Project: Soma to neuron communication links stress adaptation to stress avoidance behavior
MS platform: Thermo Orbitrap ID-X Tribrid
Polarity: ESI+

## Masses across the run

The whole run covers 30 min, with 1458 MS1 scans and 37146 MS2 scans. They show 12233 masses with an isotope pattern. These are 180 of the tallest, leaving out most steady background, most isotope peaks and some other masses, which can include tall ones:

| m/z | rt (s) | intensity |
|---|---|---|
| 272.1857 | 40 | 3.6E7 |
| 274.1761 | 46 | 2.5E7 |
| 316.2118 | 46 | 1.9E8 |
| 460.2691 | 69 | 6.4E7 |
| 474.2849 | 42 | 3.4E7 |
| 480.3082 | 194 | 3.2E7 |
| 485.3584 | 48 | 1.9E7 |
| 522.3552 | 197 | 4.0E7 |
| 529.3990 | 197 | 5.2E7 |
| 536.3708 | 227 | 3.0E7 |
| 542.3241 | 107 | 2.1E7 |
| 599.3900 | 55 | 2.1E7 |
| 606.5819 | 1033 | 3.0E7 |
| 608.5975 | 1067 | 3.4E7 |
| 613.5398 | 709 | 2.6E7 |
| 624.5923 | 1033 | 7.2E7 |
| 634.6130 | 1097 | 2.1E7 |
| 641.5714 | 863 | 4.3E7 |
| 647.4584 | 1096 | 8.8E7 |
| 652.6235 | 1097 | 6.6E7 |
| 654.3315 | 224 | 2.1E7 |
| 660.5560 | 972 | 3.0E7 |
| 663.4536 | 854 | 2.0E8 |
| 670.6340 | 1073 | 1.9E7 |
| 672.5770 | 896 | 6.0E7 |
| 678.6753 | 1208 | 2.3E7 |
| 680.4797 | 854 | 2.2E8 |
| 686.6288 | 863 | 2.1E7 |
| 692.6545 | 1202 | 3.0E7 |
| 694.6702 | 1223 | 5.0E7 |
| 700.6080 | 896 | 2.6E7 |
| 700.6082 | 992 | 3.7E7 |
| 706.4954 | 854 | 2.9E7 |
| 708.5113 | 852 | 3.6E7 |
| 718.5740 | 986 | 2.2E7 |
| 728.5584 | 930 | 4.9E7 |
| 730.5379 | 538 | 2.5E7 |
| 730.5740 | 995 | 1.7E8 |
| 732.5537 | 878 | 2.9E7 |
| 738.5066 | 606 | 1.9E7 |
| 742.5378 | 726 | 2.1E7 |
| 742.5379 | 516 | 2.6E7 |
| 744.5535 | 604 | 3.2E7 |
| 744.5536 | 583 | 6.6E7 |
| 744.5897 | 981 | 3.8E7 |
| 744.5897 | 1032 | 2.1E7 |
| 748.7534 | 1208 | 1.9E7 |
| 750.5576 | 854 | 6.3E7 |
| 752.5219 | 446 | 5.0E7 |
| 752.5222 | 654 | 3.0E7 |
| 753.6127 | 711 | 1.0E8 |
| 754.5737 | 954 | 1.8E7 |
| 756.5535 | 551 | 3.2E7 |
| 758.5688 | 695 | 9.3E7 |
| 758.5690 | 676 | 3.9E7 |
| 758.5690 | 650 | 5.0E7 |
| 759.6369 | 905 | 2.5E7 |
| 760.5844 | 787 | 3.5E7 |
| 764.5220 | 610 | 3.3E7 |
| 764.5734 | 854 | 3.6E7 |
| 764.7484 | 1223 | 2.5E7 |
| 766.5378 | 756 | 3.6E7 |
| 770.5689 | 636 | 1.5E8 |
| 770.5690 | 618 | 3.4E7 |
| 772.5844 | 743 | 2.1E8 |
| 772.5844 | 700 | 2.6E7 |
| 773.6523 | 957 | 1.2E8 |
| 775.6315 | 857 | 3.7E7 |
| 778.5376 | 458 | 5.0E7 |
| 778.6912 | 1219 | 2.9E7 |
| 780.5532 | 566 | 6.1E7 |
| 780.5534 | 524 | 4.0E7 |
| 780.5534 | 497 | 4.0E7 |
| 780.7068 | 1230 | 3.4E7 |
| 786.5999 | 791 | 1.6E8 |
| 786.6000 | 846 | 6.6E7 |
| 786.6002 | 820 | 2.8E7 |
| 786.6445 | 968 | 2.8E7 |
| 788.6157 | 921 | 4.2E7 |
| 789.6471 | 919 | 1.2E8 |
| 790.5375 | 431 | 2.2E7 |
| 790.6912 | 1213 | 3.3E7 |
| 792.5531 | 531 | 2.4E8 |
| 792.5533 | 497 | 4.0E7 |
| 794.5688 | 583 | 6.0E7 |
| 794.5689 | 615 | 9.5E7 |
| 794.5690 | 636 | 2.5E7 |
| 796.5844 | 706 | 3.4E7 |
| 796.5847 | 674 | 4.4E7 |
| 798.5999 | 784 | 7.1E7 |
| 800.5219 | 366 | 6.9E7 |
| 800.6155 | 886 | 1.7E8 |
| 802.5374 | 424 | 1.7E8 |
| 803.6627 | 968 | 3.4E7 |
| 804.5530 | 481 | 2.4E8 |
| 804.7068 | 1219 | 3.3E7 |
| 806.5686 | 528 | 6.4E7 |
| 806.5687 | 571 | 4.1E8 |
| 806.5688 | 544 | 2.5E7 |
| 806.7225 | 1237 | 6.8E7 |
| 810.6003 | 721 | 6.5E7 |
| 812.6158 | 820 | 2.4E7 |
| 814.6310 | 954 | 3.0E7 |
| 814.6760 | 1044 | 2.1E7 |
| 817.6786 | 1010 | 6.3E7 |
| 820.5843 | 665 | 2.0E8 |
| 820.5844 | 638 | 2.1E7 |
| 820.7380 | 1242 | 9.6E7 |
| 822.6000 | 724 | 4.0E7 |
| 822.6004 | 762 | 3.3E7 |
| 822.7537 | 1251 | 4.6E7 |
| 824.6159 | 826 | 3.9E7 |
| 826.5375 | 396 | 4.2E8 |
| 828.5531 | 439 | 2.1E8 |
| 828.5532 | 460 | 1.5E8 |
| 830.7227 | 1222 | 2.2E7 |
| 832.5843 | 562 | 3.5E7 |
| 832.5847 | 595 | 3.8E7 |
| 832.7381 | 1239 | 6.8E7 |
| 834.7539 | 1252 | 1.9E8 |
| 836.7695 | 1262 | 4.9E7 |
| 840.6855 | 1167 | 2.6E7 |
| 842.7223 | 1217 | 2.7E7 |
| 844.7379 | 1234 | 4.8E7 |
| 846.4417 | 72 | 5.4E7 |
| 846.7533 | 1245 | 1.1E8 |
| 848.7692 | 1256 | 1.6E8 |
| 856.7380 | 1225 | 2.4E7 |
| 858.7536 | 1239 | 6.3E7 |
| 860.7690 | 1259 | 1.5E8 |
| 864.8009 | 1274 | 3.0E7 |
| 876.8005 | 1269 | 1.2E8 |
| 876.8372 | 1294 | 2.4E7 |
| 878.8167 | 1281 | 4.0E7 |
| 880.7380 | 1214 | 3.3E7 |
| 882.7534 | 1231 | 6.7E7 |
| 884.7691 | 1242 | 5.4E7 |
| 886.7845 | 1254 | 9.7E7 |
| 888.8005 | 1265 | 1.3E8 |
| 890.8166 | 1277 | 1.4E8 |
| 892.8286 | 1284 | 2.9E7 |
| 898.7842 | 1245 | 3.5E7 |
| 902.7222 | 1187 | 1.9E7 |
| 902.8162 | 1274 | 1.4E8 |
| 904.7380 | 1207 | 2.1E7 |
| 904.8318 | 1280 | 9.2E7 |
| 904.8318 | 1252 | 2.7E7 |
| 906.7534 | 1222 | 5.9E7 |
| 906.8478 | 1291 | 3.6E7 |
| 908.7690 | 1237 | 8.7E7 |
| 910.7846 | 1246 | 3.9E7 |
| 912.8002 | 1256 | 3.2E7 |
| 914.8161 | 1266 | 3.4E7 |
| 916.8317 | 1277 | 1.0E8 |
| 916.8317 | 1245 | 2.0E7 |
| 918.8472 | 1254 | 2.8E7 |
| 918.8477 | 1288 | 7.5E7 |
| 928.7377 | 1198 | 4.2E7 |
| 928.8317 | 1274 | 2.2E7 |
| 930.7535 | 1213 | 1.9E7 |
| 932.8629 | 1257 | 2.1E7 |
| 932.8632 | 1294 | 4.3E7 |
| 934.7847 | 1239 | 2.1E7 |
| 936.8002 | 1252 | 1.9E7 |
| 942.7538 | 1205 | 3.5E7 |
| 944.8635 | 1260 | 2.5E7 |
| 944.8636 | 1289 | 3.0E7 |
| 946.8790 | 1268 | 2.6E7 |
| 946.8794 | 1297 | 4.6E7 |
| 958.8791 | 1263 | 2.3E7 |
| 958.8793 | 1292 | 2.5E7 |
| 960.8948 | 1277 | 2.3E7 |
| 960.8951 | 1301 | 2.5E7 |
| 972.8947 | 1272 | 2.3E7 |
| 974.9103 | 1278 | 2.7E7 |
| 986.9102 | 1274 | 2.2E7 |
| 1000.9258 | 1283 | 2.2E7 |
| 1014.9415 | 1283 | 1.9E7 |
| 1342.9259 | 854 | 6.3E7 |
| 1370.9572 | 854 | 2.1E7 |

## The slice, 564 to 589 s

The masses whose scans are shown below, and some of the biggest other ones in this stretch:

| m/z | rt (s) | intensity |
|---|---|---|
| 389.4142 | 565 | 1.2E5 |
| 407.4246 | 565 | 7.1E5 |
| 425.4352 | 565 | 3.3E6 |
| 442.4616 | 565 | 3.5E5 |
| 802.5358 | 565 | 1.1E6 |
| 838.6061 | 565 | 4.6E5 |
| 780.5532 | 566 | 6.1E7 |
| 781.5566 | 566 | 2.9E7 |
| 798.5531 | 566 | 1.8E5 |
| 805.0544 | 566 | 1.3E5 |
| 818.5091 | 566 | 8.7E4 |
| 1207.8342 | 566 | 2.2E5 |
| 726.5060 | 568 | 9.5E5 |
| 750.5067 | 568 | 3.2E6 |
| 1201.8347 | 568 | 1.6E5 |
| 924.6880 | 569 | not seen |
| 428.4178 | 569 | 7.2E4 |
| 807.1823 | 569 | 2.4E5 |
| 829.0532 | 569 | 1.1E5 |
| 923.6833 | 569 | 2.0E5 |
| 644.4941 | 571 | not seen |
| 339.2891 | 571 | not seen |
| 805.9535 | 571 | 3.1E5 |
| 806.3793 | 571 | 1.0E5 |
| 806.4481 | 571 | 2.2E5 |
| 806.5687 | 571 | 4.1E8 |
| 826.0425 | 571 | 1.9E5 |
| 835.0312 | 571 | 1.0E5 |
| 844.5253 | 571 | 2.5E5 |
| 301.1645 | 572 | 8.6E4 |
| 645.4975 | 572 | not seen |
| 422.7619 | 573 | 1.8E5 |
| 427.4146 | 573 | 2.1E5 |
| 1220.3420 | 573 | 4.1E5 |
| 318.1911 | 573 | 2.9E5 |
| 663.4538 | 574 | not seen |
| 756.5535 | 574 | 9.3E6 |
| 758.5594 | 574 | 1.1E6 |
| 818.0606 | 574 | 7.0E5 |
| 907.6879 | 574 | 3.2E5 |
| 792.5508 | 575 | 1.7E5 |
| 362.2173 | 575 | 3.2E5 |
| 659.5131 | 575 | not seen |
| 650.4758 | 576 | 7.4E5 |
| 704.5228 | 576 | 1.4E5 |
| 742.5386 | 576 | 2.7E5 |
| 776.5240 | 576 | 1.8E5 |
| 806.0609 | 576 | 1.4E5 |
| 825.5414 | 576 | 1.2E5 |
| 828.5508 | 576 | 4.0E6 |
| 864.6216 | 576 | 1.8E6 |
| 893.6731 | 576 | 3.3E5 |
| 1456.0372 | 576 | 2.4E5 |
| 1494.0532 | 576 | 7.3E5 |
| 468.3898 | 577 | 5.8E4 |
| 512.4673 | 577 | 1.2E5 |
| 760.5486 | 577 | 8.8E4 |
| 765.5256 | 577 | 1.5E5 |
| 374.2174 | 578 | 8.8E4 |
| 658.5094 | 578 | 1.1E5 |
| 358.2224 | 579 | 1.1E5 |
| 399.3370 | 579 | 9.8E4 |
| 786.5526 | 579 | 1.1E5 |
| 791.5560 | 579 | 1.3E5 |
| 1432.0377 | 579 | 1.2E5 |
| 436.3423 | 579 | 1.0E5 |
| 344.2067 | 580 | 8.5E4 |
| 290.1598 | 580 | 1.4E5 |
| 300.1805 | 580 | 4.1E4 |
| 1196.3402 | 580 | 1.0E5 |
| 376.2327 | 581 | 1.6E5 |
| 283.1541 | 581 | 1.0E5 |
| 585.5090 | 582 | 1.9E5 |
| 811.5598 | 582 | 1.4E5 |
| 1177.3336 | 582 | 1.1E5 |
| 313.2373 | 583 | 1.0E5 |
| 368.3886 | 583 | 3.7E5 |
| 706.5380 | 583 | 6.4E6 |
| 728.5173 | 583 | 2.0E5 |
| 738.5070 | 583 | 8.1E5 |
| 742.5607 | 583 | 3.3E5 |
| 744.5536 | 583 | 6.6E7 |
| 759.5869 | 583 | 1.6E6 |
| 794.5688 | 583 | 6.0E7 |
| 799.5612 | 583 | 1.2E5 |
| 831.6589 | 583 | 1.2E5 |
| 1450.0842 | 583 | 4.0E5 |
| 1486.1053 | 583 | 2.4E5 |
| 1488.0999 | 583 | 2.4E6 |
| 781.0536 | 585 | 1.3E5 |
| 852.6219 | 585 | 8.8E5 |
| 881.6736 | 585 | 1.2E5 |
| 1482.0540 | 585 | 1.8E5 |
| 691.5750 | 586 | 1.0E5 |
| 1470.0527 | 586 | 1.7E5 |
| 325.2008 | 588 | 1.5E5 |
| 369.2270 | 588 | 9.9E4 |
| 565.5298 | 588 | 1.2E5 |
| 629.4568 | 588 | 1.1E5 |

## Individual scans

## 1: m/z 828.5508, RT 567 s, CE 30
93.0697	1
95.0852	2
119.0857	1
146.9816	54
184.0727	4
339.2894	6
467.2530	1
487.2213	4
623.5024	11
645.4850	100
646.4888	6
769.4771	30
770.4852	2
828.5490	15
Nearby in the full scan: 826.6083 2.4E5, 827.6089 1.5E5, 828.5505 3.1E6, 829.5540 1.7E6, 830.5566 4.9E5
Likely formula C46H80NO8P ([M+Na]+, ion C46H80NNaO8P+). Confidence 0.97.
Peak formulas, by exact mass: 828.5490 = C46H80NNaO8P+ (precursor); 769.4771 = C43H71NaO8P+ loss of C3H9N; 623.5024 = C41H67O4+; 339.2894 = C21H39O3+; 146.9816 = C2H5NaO4P+

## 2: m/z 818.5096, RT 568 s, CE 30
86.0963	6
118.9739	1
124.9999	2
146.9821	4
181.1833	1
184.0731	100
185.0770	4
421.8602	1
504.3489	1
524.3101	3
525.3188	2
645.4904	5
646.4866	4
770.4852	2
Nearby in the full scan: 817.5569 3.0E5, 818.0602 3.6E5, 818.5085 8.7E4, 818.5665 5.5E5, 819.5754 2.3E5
Likely the lipid PC 36:5 (C44H78NO8P, [M+K]+). Another ion of the same compound would help confirm this. Confidence 0.86. The spectrum may be mixed.
Peak formulas, by exact mass: 86.0963 = C5H12N+

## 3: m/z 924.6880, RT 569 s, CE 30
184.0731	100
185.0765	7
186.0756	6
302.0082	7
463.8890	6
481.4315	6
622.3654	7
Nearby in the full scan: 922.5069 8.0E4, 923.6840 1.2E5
Tentatively the lipid PC 44:6;O (C52H92NO9P, [M+NH4]+). The selected precursor is its M+1 isotope peak. Confidence 0.66.

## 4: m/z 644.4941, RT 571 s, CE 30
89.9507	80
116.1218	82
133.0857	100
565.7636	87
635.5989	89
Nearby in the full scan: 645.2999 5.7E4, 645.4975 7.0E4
Likely formula C32H66O11 ([M+NH4]+, ion C32H70NO11+). Some main peaks are unassigned, so the spectrum may be mixed.

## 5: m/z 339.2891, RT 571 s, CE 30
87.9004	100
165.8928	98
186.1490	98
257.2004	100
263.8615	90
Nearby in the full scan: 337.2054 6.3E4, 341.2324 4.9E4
Ion formula probably C21H39O3+. May be an in-source fragment. Some main peaks are unassigned, so the spectrum may be mixed.

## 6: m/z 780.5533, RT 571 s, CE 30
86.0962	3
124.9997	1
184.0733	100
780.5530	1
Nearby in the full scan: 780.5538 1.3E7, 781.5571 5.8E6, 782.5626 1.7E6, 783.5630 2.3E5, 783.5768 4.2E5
Appears at about the same time as scan 2, and together they fit one molecule, C44H78NO8P, as [M+K]+ there and [M+H]+ here. That would make the ion C44H79NO8P+.
Peak formulas, by exact mass: 780.5530 = C44H79NO8P+ (precursor); 184.0733 = C5H15NO4P+

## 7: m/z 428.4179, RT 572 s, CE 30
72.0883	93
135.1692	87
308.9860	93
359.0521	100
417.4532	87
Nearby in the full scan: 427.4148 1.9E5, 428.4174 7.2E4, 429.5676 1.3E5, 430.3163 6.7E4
Ion formula probably C27H55O3+. The selected precursor is its M+1 isotope peak.

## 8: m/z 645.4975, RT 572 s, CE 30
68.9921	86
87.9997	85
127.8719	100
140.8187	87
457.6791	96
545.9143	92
Ion formula probably C32H70NO11+. The selected precursor is its M+1 isotope peak.

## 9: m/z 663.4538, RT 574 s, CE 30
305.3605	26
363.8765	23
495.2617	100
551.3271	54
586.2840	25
Ion formula probably C42H64O4P+.

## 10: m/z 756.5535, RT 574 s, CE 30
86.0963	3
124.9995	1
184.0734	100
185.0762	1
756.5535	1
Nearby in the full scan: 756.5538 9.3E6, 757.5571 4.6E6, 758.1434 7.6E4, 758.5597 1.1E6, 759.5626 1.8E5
Likely formula C42H78NO8P ([M+H]+, ion C42H79NO8P+). Confidence 0.98.
Peak formulas, by exact mass: 756.5535 = C42H79NO8P+ (precursor); 184.0734 = C5H15NO4P+

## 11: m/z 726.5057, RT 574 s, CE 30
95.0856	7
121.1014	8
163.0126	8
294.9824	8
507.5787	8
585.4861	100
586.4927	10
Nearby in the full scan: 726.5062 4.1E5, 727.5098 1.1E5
Fragments are those of a phosphatidylethanolamine. Mass fits PE 35:4, C40H72NO8P, as [M+H]+. Sum composition; the individual chains are not resolved.
Peak formulas, by exact mass: 586.4927 = C38H66O4+•; 585.4861 = C38H65O4+; 121.1014 = C9H13+; 95.0856 = C7H11+

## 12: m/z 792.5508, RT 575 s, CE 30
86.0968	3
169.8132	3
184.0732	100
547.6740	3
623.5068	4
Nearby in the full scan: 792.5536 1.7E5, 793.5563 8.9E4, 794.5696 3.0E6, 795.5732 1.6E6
Ion formula C45H79NO8P+; adduct and structure open. Confidence 0.99. Likely class: Glycerophospholipids.
Peak formulas, by exact mass: 184.0732 = C5H15NO4P+

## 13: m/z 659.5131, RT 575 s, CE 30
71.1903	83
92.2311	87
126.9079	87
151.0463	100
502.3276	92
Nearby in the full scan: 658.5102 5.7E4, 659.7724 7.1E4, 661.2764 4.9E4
Ion formula probably C33H72NO11+. The selected precursor is its M+1 isotope peak.

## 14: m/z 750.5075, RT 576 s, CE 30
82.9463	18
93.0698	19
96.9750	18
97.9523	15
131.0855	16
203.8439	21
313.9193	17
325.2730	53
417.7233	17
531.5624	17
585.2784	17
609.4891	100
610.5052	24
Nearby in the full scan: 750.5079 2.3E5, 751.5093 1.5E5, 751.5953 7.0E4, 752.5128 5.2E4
[M+H]+ of PE 37:6, C42H72NO8P (rule-based lipid annotation).
Peak formulas, by exact mass: 325.2730 = C20H37O3+; 131.0855 = C10H11+; 93.0698 = C7H9+

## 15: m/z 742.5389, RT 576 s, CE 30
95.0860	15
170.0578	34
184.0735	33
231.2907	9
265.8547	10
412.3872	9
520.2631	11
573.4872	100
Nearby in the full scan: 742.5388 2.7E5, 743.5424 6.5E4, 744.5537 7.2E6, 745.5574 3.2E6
Likely formula C41H76NO8P ([M+H]+, ion C41H77NO8P+). Confidence 0.97. Likely class: Glycerophospholipids.
Peak formulas, by exact mass: 573.4872 = C37H65O4+; 184.0735 = C5H15NO4P+; 170.0578 = C4H13NO4P+; 95.0860 = C7H11+

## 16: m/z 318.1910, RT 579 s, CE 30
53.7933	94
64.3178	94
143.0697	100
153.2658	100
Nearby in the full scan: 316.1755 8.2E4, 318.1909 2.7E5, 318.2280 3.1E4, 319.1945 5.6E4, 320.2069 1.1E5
Ion formula C15H28NO6+; adduct and structure open. A better scan would help confirm this. Some main peaks are unassigned, so the spectrum may be mixed.

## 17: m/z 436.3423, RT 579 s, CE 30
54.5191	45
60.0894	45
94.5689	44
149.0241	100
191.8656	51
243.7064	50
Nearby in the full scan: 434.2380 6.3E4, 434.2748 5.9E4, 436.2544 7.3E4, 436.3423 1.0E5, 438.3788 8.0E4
Ion formula C26H46NO4+; adduct and structure open. A better scan would help confirm this. Some main peaks are unassigned, so the spectrum may be mixed.

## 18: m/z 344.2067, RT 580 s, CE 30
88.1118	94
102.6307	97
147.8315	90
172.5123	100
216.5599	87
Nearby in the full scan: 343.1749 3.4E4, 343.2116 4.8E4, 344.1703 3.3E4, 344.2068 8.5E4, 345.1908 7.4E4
Ion formula probably C17H30NO6+. Another ion of the same compound would help confirm this. Some main peaks are unassigned, so the spectrum may be mixed.

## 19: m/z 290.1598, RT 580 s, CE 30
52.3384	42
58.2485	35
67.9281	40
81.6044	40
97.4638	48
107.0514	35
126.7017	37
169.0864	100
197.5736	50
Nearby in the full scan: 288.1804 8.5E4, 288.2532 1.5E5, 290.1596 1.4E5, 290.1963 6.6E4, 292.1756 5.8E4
Ion formula C13H24NO6+; adduct and structure open. A better scan would help confirm this. Some main peaks are unassigned, so the spectrum may be mixed.

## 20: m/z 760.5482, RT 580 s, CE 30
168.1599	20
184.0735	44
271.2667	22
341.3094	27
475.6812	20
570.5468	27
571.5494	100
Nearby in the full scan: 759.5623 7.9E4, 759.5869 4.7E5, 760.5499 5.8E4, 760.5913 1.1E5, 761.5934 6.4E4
Ion formula probably C41H79NO9P+. The spectrum may be mixed.

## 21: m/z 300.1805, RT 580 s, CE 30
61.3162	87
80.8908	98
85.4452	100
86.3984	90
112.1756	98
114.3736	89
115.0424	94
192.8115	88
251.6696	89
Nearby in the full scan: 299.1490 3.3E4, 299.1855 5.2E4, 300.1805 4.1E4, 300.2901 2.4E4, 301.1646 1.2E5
Ion formula probably C15H26NO5+. Another ion of the same compound would help confirm this. Some main peaks are unassigned, so the spectrum may be mixed.

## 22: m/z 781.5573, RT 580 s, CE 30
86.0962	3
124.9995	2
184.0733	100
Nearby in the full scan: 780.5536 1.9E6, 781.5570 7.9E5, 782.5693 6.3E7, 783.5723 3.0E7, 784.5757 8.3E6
Lipid PC 36:5 (C44H78NO8P, [M+H]+); chains and positions are not fixed. The selected precursor is its M+1 isotope peak. Confidence 0.90.

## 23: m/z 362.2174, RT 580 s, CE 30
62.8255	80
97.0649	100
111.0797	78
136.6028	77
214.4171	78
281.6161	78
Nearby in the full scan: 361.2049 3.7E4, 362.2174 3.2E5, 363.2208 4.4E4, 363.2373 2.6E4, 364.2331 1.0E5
Ion formula C17H32NO7+; adduct and structure open. A better scan would help confirm this. Some main peaks are unassigned, so the spectrum may be mixed.

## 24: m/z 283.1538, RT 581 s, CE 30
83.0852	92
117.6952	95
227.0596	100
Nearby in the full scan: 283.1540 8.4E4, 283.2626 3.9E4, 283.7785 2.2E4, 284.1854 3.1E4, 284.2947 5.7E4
Ion formula probably C15H23O5+. A better scan would help confirm this. Some main peaks are unassigned, so the spectrum may be mixed.

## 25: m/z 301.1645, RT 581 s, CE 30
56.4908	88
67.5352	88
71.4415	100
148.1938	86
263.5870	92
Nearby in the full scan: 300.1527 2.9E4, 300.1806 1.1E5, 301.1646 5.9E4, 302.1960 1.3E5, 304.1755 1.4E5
Ion formula probably C15H25O6+. Another ion of the same compound would help confirm this. Some main peaks are unassigned, so the spectrum may be mixed.

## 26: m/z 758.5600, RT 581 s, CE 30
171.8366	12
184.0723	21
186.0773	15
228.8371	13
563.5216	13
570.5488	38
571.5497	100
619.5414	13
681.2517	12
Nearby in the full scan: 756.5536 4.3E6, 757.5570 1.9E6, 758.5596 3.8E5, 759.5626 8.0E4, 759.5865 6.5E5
Ion formula probably C42H79NO8P+. The selected precursor is its M+2 isotope peak.

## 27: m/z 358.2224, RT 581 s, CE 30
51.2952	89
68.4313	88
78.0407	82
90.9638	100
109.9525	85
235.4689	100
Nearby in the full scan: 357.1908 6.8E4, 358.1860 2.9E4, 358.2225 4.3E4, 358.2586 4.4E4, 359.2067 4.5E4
Ion formula probably C18H32NO6+. Another ion of the same compound would help confirm this. Some main peaks are unassigned, so the spectrum may be mixed. The spectrum may be mixed.

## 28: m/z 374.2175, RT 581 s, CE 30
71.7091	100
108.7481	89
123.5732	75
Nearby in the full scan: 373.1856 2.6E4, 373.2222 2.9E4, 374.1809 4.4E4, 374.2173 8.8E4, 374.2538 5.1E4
Ion formula probably C18H32NO7+. A better scan would help confirm this. Some main peaks are unassigned, so the spectrum may be mixed. The spectrum may be mixed.

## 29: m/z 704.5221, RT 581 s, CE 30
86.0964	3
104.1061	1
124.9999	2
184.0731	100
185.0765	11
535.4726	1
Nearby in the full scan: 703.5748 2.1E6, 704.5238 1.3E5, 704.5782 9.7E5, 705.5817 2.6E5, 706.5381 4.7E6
Likely formula C38H74NO8P ([M+H]+, ion C38H75NO8P+). Confidence 1.00. Likely class: Glycerophospholipids.
Peak formulas, by exact mass: 184.0731 = C5H15NO4P+

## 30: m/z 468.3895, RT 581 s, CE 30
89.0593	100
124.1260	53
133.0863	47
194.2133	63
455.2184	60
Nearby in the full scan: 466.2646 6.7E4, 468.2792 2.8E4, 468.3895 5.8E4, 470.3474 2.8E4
Ion formula probably C24H54NO7+. A better scan would help confirm this.

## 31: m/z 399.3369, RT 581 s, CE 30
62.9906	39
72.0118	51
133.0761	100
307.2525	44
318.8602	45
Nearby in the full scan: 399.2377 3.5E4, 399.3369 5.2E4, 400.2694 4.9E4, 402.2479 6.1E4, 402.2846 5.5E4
Ion formula probably C26H43N2O+. A better scan would help confirm this. Some main peaks are unassigned, so the spectrum may be mixed.

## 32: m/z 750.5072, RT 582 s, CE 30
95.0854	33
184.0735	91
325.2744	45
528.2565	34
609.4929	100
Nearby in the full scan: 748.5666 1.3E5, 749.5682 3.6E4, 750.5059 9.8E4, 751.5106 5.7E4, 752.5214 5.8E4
Ion formula C42H73NO8P+; adduct and structure open.

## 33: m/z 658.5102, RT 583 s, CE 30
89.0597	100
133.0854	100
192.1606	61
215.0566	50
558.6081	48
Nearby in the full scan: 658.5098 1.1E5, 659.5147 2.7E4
Ion formula probably C33H72NO11+. A better scan would help confirm this. Confidence 0.72.
Peak formulas, by exact mass: 133.0854 = C6H13O3+; 89.0597 = C4H9O2+
Chance of each structure for C33H68O11 [M+NH4]+: 0.17 C13-Alcohol-10-ethoxylate, CCCCCCCCCCCCCOCCOCCOCCOCCOCCOCCOCCOCCOCCOCCO; 0.83 none of these

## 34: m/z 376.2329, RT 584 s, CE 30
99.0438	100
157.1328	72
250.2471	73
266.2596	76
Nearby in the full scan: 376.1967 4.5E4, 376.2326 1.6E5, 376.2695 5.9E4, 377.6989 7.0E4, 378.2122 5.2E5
Ion formula probably C18H34NO7+. A better scan would help confirm this. Some main peaks are unassigned, so the spectrum may be mixed.

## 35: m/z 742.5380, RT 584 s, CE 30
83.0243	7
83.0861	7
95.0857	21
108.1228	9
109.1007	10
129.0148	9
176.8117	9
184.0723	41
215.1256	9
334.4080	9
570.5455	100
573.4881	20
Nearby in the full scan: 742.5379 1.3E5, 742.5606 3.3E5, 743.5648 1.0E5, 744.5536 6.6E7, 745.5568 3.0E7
Likely formula C41H76NO8P ([M+H]+, ion C41H77NO8P+). Confidence 0.79. The spectrum may be mixed.
Peak formulas, by exact mass: 573.4881 = C37H65O4+; 570.5455 = C35H72NO4+; 184.0723 = C5H15NO4P+; 109.1007 = C8H13+; 95.0857 = C7H11+; 83.0861 = C6H11+
Chance of each structure for C41H76NO8P [M+H]+: 0.12 CCC=CCC=CCC=CCCCCCCCC(=O)OCC(COP(=O)(O)OCCN(C)C)OC(=O)CCCCCCCCCCCCCCC; 0.06 CCC=CCC=CCC=CCCCCCCCC(=O)OC(COC(=O)CCCCCCCCCCCCCCC)COP(=O)(O)OCCN(C)C; 0.82 none of these

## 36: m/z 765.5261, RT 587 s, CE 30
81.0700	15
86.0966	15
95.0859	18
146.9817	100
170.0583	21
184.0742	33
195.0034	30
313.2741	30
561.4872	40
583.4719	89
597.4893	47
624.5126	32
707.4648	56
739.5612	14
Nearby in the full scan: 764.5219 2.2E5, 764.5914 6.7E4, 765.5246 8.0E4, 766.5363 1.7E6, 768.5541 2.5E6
Ion formula C43H75NO8P+; adduct and structure open. The selected precursor is its M+1 isotope peak.

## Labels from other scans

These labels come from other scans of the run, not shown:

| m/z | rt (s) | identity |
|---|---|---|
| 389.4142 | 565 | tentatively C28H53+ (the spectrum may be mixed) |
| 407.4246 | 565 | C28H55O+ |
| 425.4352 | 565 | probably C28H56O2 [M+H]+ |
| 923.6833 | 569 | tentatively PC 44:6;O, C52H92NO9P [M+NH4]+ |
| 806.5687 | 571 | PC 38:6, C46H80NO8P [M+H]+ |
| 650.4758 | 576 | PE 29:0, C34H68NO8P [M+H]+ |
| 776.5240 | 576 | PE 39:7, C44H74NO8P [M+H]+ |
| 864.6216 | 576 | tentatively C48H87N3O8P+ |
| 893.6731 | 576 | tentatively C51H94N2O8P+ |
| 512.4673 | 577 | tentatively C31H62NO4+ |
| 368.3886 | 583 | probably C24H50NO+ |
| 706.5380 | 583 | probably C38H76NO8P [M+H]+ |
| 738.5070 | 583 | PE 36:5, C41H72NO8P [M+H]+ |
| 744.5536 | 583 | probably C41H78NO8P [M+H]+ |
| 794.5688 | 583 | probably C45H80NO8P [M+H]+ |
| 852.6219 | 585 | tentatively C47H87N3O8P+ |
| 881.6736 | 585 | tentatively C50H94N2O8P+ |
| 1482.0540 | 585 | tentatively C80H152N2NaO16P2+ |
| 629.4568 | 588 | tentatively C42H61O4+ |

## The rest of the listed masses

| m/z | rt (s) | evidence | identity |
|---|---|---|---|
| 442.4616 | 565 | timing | probably [M+NH4]+ of the molecule that gives 425.4352 (C28H56O2) |
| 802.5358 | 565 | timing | probably [M+Na]+ of the molecule that gives 818.5091 (likely PC 36:5) |
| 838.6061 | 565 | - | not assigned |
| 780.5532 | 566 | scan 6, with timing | probably [M+H]+ of the molecule that gives 818.5091 (likely PC 36:5) |
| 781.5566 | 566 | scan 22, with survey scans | probably an isotope peak of 780.5532 |
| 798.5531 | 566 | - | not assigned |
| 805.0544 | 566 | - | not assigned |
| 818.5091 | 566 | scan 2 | likely PC 36:5, C44H78NO8P [M+K]+ (the spectrum may be mixed) |
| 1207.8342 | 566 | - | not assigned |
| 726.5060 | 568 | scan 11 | PE 35:4, C40H72NO8P [M+H]+ |
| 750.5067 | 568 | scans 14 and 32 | PE 37:6, C42H72NO8P [M+H]+ |
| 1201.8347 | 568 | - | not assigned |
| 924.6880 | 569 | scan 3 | perhaps an isotope peak of C52H96N2O9P+ (not in the survey scan, so doubtful) |
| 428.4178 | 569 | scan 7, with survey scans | probably an isotope peak of 427.4146 |
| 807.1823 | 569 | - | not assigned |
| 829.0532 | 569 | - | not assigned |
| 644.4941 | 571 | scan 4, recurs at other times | probably C32H66O11 [M+NH4]+ (the spectrum may be mixed) (not in the survey scan, so doubtful) (perhaps background, or a peak's tail) |
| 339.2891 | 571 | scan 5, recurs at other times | tentatively C21H39O3+ (the spectrum may be mixed) (not in the survey scan, so doubtful) (perhaps background, or a peak's tail) |
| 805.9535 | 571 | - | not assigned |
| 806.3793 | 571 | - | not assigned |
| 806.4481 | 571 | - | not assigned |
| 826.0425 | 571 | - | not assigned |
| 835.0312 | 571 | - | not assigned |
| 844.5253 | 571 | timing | probably [M+K]+ of the molecule that gives 806.5687 (PC 38:6) |
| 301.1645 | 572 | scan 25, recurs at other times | tentatively C15H25O6+ (the spectrum may be mixed) (perhaps background, or a peak's tail) |
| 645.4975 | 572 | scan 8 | perhaps an isotope peak of C32H70NO11+ (not in the survey scan, so doubtful) |
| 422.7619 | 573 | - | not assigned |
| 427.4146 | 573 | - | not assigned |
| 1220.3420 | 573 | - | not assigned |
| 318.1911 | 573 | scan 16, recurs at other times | probably C15H28NO6+ (the spectrum may be mixed) (perhaps background, or a peak's tail) |
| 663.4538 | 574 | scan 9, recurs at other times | tentatively C42H64O4P+ (not in the survey scan, so doubtful) (perhaps background, or a peak's tail) |
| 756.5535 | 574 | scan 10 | probably C42H78NO8P [M+H]+ |
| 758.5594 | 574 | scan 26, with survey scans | probably an isotope peak of 756.5535 |
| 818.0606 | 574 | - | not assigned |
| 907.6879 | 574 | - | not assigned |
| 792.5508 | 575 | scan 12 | C45H79NO8P+ |
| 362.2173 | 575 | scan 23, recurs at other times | probably C17H32NO7+ (the spectrum may be mixed) (perhaps background, or a peak's tail) |
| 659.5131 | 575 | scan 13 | perhaps an isotope peak of C33H72NO11+ (not in the survey scan, so doubtful) |
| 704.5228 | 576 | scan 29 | probably C38H74NO8P [M+H]+ |
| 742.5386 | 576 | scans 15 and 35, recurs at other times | probably C41H76NO8P [M+H]+ (perhaps background, or a peak's tail) |
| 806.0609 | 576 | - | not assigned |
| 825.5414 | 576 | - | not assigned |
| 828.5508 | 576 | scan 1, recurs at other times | probably C46H80NO8P [M+Na]+ (perhaps background, or a peak's tail) |
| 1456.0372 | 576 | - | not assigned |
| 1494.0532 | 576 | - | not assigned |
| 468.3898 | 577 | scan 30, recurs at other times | tentatively C24H54NO7+ (perhaps background, or a peak's tail) |
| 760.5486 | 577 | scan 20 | tentatively C41H79NO9P+ (the spectrum may be mixed) |
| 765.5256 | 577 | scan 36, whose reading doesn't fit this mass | not assigned |
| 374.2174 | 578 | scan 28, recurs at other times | tentatively C18H32NO7+ (the spectrum may be mixed) (perhaps background, or a peak's tail) |
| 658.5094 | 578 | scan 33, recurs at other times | tentatively C33H72NO11+ (perhaps background, or a peak's tail) |
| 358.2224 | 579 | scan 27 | tentatively C18H32NO6+ (the spectrum may be mixed) |
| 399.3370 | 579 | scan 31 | tentatively C26H43N2O+ (the spectrum may be mixed) |
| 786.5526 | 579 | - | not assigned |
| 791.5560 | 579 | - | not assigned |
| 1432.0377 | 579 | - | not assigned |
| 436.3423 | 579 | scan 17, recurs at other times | probably C26H46NO4+ (the spectrum may be mixed) (perhaps background, or a peak's tail) |
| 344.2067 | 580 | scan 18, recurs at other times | tentatively C17H30NO6+ (the spectrum may be mixed) (perhaps background, or a peak's tail) |
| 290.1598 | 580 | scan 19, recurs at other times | probably C13H24NO6+ (the spectrum may be mixed) (perhaps background, or a peak's tail) |
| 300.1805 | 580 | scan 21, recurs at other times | tentatively C15H26NO5+ (the spectrum may be mixed) (perhaps background, or a peak's tail) |
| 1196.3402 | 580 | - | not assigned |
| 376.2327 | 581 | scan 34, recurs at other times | tentatively C18H34NO7+ (the spectrum may be mixed) (perhaps background, or a peak's tail) |
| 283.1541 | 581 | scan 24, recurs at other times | tentatively C15H23O5+ (the spectrum may be mixed) (perhaps background, or a peak's tail) |
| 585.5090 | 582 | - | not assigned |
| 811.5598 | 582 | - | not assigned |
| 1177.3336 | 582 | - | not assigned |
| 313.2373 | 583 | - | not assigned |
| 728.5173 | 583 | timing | probably [M+Na]+ of the molecule that gives 706.5380 (C38H76NO8P) |
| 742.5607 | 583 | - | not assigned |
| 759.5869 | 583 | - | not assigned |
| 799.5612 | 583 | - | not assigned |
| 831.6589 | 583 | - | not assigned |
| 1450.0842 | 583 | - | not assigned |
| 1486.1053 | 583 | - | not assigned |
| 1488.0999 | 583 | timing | probably [2M+H]+ of the molecule that gives 744.5536 (C41H78NO8P) |
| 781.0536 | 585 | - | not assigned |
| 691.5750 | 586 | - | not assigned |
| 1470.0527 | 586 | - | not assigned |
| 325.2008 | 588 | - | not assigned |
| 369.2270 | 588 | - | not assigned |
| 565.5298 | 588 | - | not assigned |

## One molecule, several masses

- At 565 s, 2 masses probably come from one molecule, C28H56O2: 425.4352 [M+H]+ and 442.4616 [M+NH4]+.
- At 566 s, 3 masses probably come from one molecule, likely PC 36:5 (C44H78NO8P): 818.5091 [M+K]+, 780.5532 [M+H]+ and 802.5358 [M+Na]+.
- At 571 s, 2 masses probably come from one molecule, PC 38:6 (C46H80NO8P): 806.5687 [M+H]+ and 844.5253 [M+K]+.
- At 583 s, 2 masses probably come from one molecule, C41H78NO8P: 744.5536 [M+H]+ and 1488.0999 [2M+H]+.
- At 583 s, 2 masses probably come from one molecule, C38H76NO8P: 706.5380 [M+H]+ and 728.5173 [M+Na]+.